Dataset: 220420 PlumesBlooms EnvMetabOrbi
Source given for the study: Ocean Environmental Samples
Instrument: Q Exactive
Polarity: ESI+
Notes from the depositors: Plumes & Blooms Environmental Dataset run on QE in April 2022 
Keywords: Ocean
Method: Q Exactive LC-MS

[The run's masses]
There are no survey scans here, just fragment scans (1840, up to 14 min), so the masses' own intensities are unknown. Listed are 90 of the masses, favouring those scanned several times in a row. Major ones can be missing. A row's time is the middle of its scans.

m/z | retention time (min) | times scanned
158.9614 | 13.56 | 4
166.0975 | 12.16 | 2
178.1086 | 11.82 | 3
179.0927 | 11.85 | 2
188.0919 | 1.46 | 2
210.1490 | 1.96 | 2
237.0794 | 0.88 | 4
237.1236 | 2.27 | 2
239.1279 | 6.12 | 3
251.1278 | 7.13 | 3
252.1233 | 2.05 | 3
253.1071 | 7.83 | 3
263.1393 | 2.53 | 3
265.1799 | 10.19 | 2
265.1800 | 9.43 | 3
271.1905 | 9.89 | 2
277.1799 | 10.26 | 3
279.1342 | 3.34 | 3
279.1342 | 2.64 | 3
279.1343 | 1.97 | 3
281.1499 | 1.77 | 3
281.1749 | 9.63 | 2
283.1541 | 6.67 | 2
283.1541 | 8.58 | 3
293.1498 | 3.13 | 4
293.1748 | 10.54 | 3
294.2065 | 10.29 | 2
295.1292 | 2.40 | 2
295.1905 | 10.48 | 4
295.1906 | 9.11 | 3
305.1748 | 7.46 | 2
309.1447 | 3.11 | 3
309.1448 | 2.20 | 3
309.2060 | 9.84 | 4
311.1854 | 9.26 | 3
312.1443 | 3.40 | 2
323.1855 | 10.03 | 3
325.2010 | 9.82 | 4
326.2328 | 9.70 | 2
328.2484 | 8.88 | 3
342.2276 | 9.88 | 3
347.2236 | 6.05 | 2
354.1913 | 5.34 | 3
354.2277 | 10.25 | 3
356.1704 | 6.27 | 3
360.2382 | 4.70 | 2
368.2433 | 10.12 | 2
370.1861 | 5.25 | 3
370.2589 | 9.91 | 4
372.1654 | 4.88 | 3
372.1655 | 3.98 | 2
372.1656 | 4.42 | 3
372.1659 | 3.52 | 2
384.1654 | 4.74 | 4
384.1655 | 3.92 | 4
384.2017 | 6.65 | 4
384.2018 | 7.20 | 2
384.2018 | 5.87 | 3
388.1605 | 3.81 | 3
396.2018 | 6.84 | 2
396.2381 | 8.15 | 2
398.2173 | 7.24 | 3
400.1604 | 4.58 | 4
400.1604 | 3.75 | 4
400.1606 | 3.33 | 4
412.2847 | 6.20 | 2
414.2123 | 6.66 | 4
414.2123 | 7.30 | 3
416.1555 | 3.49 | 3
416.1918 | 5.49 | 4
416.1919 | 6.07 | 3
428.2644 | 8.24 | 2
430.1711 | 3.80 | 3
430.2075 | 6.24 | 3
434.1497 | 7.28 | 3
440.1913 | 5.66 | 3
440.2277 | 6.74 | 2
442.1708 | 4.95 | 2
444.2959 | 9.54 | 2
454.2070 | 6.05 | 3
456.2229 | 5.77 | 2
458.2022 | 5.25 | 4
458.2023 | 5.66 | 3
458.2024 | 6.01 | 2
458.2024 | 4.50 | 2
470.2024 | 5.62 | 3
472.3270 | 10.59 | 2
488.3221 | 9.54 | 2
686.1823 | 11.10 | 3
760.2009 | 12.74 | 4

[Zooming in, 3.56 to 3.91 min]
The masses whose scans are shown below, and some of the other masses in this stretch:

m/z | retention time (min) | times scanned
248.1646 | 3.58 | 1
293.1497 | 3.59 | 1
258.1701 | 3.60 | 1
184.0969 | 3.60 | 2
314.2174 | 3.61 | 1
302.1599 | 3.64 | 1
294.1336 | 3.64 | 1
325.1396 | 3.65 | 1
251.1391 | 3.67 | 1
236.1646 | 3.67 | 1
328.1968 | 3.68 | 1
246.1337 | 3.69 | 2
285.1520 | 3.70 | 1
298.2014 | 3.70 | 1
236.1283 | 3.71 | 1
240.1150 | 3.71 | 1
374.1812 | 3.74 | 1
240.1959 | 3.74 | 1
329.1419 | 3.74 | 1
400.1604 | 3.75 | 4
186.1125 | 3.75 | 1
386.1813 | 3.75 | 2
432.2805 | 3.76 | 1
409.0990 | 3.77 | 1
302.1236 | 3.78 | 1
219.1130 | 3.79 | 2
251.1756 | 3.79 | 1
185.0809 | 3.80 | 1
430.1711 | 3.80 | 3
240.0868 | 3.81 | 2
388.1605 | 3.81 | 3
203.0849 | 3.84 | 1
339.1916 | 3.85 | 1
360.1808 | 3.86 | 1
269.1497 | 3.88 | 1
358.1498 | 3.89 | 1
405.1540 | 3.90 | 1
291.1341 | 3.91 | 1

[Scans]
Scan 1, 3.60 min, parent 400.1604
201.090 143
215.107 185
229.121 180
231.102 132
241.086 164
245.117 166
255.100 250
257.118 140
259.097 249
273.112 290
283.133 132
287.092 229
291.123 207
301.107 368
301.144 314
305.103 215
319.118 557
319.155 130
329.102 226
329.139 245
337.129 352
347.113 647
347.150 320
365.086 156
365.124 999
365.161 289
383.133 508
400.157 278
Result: The ion is C18H26NO9+. Estimated probability 1.00.
Peak assignments: 400.157: C18H26NO9+ precursor; 383.133: C18H23O9+; 365.124: C18H21O8+; 347.113: C18H19O7+; 337.129: C17H21O7+; 329.102: C18H17O6+; 319.118: C17H19O6+; 305.103: C16H17O6+; 301.107: C17H17O5+; 291.123: C16H19O5+; 287.092: C16H15O5+; 273.112: C16H17O4+; 259.097: C15H15O4+; 257.118: C16H17O3+; 245.117: C15H17O3+; 241.086: C15H13O3+; 231.102: C14H15O3+; 215.107: C14H15O2+; 201.090: C13H13O2+

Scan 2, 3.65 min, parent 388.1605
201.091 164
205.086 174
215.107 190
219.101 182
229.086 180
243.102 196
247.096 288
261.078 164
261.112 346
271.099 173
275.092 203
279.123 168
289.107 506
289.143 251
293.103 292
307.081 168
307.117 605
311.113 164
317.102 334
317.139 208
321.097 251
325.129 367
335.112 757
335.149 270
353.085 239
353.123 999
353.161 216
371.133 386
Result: Ion C17H26NO9+, likely [M+NH4]+ of C17H22O9; structure open. Estimated probability 0.98. Class: Prenol lipids.
Peak assignments: 353.123: C17H21O8+; 335.112: C17H19O7+; 325.129: C16H21O7+; 321.097: C16H17O7+; 317.102: C17H17O6+; 311.113: C15H19O7+; 307.117: C16H19O6+; 307.081: C15H15O7+; 293.103: C15H17O6+; 289.107: C16H17O5+; 279.123: C15H19O5+; 275.092: C15H15O5+; 261.112: C15H17O4+; 247.096: C14H15O4+; 243.102: C15H15O3+; 229.086: C14H13O3+; 219.101: C13H15O3+; 215.107: C14H15O2+; 205.086: C12H13O3+; 201.091: C13H13O2+

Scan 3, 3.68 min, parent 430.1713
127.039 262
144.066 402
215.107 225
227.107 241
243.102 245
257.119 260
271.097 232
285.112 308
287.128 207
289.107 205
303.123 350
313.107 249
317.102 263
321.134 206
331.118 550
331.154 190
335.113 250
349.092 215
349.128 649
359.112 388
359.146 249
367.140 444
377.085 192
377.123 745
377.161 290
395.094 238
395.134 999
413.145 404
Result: The ion is C19H28NO10+. Estimated probability 1.00.
Peak assignments: 413.145: C19H25O10+; 395.134: C19H23O9+; 377.123: C19H21O8+; 367.140: C18H23O8+; 349.128: C18H21O7+; 349.092: C17H17O8+; 335.113: C17H19O7+; 331.118: C18H19O6+; 321.134: C17H21O6+; 317.102: C17H17O6+; 313.107: C18H17O5+; 303.123: C17H19O5+; 289.107: C16H17O5+; 287.128: C17H19O4+; 285.112: C17H17O4+; 271.097: C16H15O4+; 227.107: C15H15O2+; 215.107: C14H15O2+; 127.039: C6H7O3+

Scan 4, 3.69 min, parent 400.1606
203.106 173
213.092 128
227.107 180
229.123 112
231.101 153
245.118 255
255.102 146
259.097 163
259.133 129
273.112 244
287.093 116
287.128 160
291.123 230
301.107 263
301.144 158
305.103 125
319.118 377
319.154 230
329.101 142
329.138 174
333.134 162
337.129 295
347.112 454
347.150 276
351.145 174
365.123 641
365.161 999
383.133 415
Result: Ion C18H26NO9+, likely [M+NH4]+ of C18H22O9; structure open. Estimated probability 0.97.
Peak assignments: 383.133: C18H23O9+; 365.123: C18H21O8+; 347.112: C18H19O7+; 337.129: C17H21O7+; 329.101: C18H17O6+; 319.118: C17H19O6+; 305.103: C16H17O6+; 301.107: C17H17O5+; 291.123: C16H19O5+; 287.128: C17H19O4+; 287.093: C16H15O5+; 273.112: C16H17O4+; 259.133: C16H19O3+; 259.097: C15H15O4+; 255.102: C16H15O3+; 245.118: C15H17O3+; 231.101: C14H15O3+; 229.123: C15H17O2+; 227.107: C15H15O2+; 213.092: C14H13O2+; 203.106: C13H15O2+

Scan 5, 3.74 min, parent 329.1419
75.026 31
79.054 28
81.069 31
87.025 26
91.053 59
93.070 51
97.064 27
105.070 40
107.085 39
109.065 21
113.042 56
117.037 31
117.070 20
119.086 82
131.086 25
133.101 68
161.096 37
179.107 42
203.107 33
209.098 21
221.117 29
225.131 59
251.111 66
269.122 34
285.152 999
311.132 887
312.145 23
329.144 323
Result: Level 4: C16H25O5S+.
Peak assignments: 329.144: C16H25O5S+ precursor; 311.132: C16H23O4S+; 285.152: C15H25O3S+; 251.111: C14H19O2S+; 225.131: C13H21OS+; 179.107: C11H15O2+; 133.101: C10H13+; 119.086: C9H11+; 113.042: C6H9S+; 93.070: C7H9+

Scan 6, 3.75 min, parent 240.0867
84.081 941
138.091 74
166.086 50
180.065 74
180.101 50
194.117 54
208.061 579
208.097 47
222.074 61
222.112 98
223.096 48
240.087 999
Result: The ion is C11H14NO5+. Estimated probability 0.99.
Peak assignments: 240.087: C11H14NO5+ precursor; 208.061: C10H10NO4+; 180.065: C9H10NO3+; 166.086: C9H12NO2+; 138.091: C8H12NO+; 84.081: C5H10N+

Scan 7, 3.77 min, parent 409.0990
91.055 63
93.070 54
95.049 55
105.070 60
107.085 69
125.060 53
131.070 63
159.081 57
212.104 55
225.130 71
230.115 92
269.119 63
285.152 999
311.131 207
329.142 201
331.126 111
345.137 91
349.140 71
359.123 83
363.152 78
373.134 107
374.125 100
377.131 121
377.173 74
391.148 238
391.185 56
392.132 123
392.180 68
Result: Precursor loses SO3 to 329.142. Small ions: 131.070 C6H11O3+, 125.060 C7H9O2+, 107.085 C8H11+, 105.070 C8H9+, 95.049 C6H7O+, 93.070 C7H9+, 91.055 C7H7+. No confident formula. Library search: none.

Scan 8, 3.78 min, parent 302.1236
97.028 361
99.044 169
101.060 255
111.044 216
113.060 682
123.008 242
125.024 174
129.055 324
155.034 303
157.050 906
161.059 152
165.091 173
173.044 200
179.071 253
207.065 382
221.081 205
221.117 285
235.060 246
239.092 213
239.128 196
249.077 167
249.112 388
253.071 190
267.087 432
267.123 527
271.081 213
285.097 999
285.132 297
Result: Ion C13H20NO7+, likely [M+NH4]+ of C13H16O7; structure open. Estimated probability 0.98.
Peak assignments: 285.097: C13H17O7+; 271.081: C12H15O7+; 267.087: C13H15O6+; 253.071: C12H13O6+; 249.077: C13H13O5+; 239.092: C12H15O5+; 235.060: C12H11O5+; 221.081: C12H13O4+; 207.065: C11H11O4+; 179.071: C10H11O3+; 173.044: C7H9O5+; 165.091: C10H13O2+; 161.059: C10H9O2+; 157.050: C7H9O4+; 155.034: C7H7O4+; 129.055: C6H9O3+; 125.024: C6H5O3+; 113.060: C6H9O2+; 111.044: C6H7O2+; 101.060: C5H9O2+; 99.044: C5H7O2+; 97.028: C5H5O2+

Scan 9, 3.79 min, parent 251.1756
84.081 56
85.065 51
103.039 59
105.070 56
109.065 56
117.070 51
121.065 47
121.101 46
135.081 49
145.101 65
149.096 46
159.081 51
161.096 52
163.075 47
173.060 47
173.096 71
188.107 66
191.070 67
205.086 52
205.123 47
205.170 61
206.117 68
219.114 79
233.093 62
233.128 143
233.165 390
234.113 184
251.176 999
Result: The ion is C14H23N2O2+. Estimated probability 0.99.
Peak assignments: 251.176: C14H23N2O2+ precursor; 233.165: C14H21N2O+; 206.117: C12H16NO2+; 205.170: C13H21N2+; 205.123: C13H17O2+; 188.107: C12H14NO+; 173.096: C12H13O+; 163.075: C10H11O2+; 161.096: C11H13O+; 159.081: C11H11O+; 149.096: C10H13O+; 145.101: C11H13+; 135.081: C9H11O+; 121.101: C9H13+; 121.065: C8H9O+; 117.070: C9H9+; 109.065: C7H9O+; 105.070: C8H9+; 85.065: C5H9O+; 84.081: C5H10N+

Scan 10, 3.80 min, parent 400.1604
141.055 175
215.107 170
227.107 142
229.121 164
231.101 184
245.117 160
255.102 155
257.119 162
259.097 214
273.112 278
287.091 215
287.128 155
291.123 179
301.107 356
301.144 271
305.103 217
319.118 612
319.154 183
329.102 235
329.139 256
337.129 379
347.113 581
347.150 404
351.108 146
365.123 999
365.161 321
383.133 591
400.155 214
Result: Ion C18H26NO9+, likely [M+NH4]+ of C18H22O9; structure open. Estimated probability 0.98.
Peak assignments: 383.133: C18H23O9+; 365.123: C18H21O8+; 351.108: C17H19O8+; 347.113: C18H19O7+; 337.129: C17H21O7+; 329.102: C18H17O6+; 319.118: C17H19O6+; 305.103: C16H17O6+; 301.107: C17H17O5+; 291.123: C16H19O5+; 287.128: C17H19O4+; 287.091: C16H15O5+; 273.112: C16H17O4+; 259.097: C15H15O4+; 255.102: C16H15O3+; 245.117: C15H17O3+; 231.101: C14H15O3+; 227.107: C15H15O2+; 215.107: C14H15O2+; 141.055: C7H9O3+

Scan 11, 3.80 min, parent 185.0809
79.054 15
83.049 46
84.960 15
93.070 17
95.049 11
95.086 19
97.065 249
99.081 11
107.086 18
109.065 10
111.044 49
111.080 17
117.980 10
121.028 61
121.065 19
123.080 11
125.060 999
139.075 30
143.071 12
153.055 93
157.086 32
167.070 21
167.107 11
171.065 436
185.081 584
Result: The ion is C9H13O4+. Estimated probability 1.00.
Peak assignments: 185.081: C9H13O4+ precursor; 171.065: C8H11O4+; 153.055: C8H9O3+; 125.060: C7H9O2+; 121.028: C7H5O2+; 111.044: C6H7O2+; 97.065: C6H9O+; 83.049: C5H7O+

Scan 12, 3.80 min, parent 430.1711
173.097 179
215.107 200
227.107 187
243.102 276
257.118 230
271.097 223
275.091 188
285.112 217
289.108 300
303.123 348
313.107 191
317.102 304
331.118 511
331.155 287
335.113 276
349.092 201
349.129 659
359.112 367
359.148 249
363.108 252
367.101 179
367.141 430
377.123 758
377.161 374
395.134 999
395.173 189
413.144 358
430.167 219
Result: Ion C19H28NO10+, likely [M+NH4]+ of C19H24O10; structure open. Estimated probability 0.96.
Peak assignments: 430.167: C19H28NO10+ precursor; 413.144: C19H25O10+; 395.134: C19H23O9+; 377.123: C19H21O8+; 363.108: C18H19O8+; 349.129: C18H21O7+; 349.092: C17H17O8+; 335.113: C17H19O7+; 331.118: C18H19O6+; 317.102: C17H17O6+; 313.107: C18H17O5+; 303.123: C17H19O5+; 289.108: C16H17O5+; 285.112: C17H17O4+; 271.097: C16H15O4+; 257.118: C16H17O3+; 227.107: C15H15O2+; 215.107: C14H15O2+; 173.097: C12H13O+

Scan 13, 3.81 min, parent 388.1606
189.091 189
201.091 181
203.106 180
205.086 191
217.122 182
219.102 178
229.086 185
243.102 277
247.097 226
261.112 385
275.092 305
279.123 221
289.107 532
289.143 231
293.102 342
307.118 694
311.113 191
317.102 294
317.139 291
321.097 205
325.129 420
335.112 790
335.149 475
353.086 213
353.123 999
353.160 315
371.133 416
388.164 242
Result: Ion C17H26NO9+, likely [M+NH4]+ of C17H22O9; structure open. Estimated probability 0.97. Class: Prenol lipids.
Peak assignments: 388.164: C17H26NO9+ precursor; 371.133: C17H23O9+; 353.123: C17H21O8+; 335.112: C17H19O7+; 325.129: C16H21O7+; 321.097: C16H17O7+; 317.102: C17H17O6+; 311.113: C15H19O7+; 307.118: C16H19O6+; 293.102: C15H17O6+; 289.107: C16H17O5+; 279.123: C15H19O5+; 275.092: C15H15O5+; 261.112: C15H17O4+; 247.097: C14H15O4+; 243.102: C15H15O3+; 229.086: C14H13O3+; 219.102: C13H15O3+; 217.122: C14H17O2+; 205.086: C12H13O3+; 203.106: C13H15O2+; 201.091: C13H13O2+; 189.091: C12H13O2+

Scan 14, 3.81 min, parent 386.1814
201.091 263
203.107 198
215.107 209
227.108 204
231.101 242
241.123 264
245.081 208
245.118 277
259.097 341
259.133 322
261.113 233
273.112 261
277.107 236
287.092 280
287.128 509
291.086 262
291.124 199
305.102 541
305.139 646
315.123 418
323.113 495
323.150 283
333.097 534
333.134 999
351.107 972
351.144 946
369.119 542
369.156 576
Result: Ion C18H28NO8+, likely [M+NH4]+ of C18H24O8; structure open. Estimated probability 0.98.
Peak assignments: 369.156: C18H25O8+; 351.144: C18H23O7+; 333.134: C18H21O6+; 323.150: C17H23O6+; 323.113: C16H19O7+; 315.123: C18H19O5+; 305.139: C17H21O5+; 305.102: C16H17O6+; 291.086: C15H15O6+; 287.128: C17H19O4+; 287.092: C16H15O5+; 277.107: C15H17O5+; 273.112: C16H17O4+; 261.113: C15H17O4+; 259.133: C16H19O3+; 259.097: C15H15O4+; 245.118: C15H17O3+; 241.123: C16H17O2+; 227.108: C15H15O2+; 203.107: C13H15O2+; 201.091: C13H13O2+

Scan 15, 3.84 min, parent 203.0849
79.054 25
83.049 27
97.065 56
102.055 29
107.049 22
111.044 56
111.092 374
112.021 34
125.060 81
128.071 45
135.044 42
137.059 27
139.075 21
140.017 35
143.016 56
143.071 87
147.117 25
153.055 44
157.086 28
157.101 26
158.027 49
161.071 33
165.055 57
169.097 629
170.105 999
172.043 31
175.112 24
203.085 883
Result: Ion formula probably C8H15N2O2S+. Estimated probability 0.72.
Peak assignments: 203.085: C8H15N2O2S+ precursor; 169.097: C8H13N2O2+; 158.027: C6H8NO2S+; 143.016: C6H7O2S+; 128.071: C6H10NO2+; 125.060: C7H9O2+; 111.092: C6H11N2+; 111.044: C6H7O2+; 97.065: C6H9O+

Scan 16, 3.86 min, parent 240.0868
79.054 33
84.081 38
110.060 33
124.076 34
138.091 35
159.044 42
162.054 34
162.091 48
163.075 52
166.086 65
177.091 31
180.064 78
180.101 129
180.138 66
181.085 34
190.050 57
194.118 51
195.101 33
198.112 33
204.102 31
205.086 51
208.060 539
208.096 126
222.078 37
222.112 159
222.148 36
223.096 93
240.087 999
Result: The ion is C11H14NO5+. Estimated probability 1.00.
Peak assignments: 240.087: C11H14NO5+ precursor; 208.060: C10H10NO4+; 190.050: C10H8NO3+; 181.085: C10H13O3+; 166.086: C9H12NO2+; 163.075: C10H11O2+; 162.091: C10H12NO+; 162.054: C9H8NO2+; 159.044: C10H7O2+; 138.091: C8H12NO+; 124.076: C7H10NO+; 110.060: C6H8NO+; 84.081: C5H10N+; 79.054: C6H7+

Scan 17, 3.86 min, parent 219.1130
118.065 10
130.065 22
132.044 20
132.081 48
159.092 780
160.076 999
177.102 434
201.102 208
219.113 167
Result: Ion C12H15N2O2+, likely [M+H]+ of C12H14N2O2; structure open. Estimated probability 1.00. Class: Indoles and derivatives.
Peak assignments: 219.113: C12H15N2O2+ precursor; 201.102: C12H13N2O+; 177.102: C10H13N2O+; 160.076: C10H10NO+; 159.092: C10H11N2+; 132.081: C9H10N+
Chance of each structure for C12H14N2O2 [M+H]+: N-Acetylserotonin, CC(=O)NCCc1c[nH]c2ccc(O)cc12 11%; 3a-acetoxyl-1,2,3,3a,8,8a-hexahydropyrrolo-[2,3-b]indol, CC(=O)OC12CCNC1Nc1ccccc12 3%; something else 86%

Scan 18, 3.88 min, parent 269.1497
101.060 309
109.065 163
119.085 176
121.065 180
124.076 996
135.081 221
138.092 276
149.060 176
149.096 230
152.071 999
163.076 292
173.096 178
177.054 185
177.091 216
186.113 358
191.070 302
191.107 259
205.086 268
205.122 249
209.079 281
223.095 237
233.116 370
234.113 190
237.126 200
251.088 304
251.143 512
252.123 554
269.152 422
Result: Ion formula probably C13H21N2O4+. Estimated probability 0.72.
Peak assignments: 269.152: C13H21N2O4+ precursor; 252.123: C13H18NO4+; 234.113: C13H16NO3+; 205.086: C12H13O3+; 191.107: C12H15O2+; 191.070: C11H11O3+; 186.113: C9H16NO3+; 177.091: C11H13O2+; 177.054: C10H9O3+; 173.096: C12H13O+; 163.076: C10H11O2+; 152.071: C8H10NO2+; 149.096: C10H13O+; 149.060: C9H9O2+; 138.092: C8H12NO+; 135.081: C9H11O+; 124.076: C7H10NO+; 121.065: C8H9O+; 119.085: C9H11+; 109.065: C7H9O+; 101.060: C5H9O2+

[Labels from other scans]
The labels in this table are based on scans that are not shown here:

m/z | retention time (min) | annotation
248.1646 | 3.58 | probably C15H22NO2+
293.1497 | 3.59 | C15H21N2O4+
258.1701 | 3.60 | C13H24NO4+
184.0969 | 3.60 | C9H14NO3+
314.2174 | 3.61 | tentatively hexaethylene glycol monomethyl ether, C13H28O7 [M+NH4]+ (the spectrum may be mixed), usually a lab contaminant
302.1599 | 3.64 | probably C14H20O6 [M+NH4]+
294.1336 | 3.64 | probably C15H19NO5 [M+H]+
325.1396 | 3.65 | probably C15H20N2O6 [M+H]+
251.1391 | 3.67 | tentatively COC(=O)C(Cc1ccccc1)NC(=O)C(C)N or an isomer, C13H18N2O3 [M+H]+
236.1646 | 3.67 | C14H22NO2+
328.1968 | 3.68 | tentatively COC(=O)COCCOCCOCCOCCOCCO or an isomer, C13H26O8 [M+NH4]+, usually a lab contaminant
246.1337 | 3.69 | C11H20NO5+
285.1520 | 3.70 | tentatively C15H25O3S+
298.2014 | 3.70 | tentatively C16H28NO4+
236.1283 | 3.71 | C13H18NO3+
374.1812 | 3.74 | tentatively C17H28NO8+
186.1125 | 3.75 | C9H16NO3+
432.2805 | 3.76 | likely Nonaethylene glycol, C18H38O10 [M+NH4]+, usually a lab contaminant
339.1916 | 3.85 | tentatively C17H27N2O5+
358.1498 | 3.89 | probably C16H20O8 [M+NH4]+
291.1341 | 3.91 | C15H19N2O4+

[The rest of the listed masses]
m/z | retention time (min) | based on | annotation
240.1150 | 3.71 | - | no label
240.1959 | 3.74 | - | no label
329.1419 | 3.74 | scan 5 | C16H25O5S+
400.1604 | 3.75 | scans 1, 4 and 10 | probably C18H22O9 [M+NH4]+
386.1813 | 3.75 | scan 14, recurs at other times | probably C18H24O8 [M+NH4]+ (perhaps background, or a peak's tail)
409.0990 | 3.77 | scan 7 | no label
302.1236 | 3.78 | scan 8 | probably C13H16O7 [M+NH4]+
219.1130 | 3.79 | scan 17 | probably C12H14N2O2 [M+H]+
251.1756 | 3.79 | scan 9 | C14H23N2O2+
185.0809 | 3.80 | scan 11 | C9H13O4+
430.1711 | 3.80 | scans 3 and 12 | probably C19H24O10 [M+NH4]+
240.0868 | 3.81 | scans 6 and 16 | C11H14NO5+
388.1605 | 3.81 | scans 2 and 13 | probably C17H22O9 [M+NH4]+
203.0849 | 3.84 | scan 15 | tentatively C8H15N2O2S+
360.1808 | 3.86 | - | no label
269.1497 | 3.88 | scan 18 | tentatively C13H21N2O4+
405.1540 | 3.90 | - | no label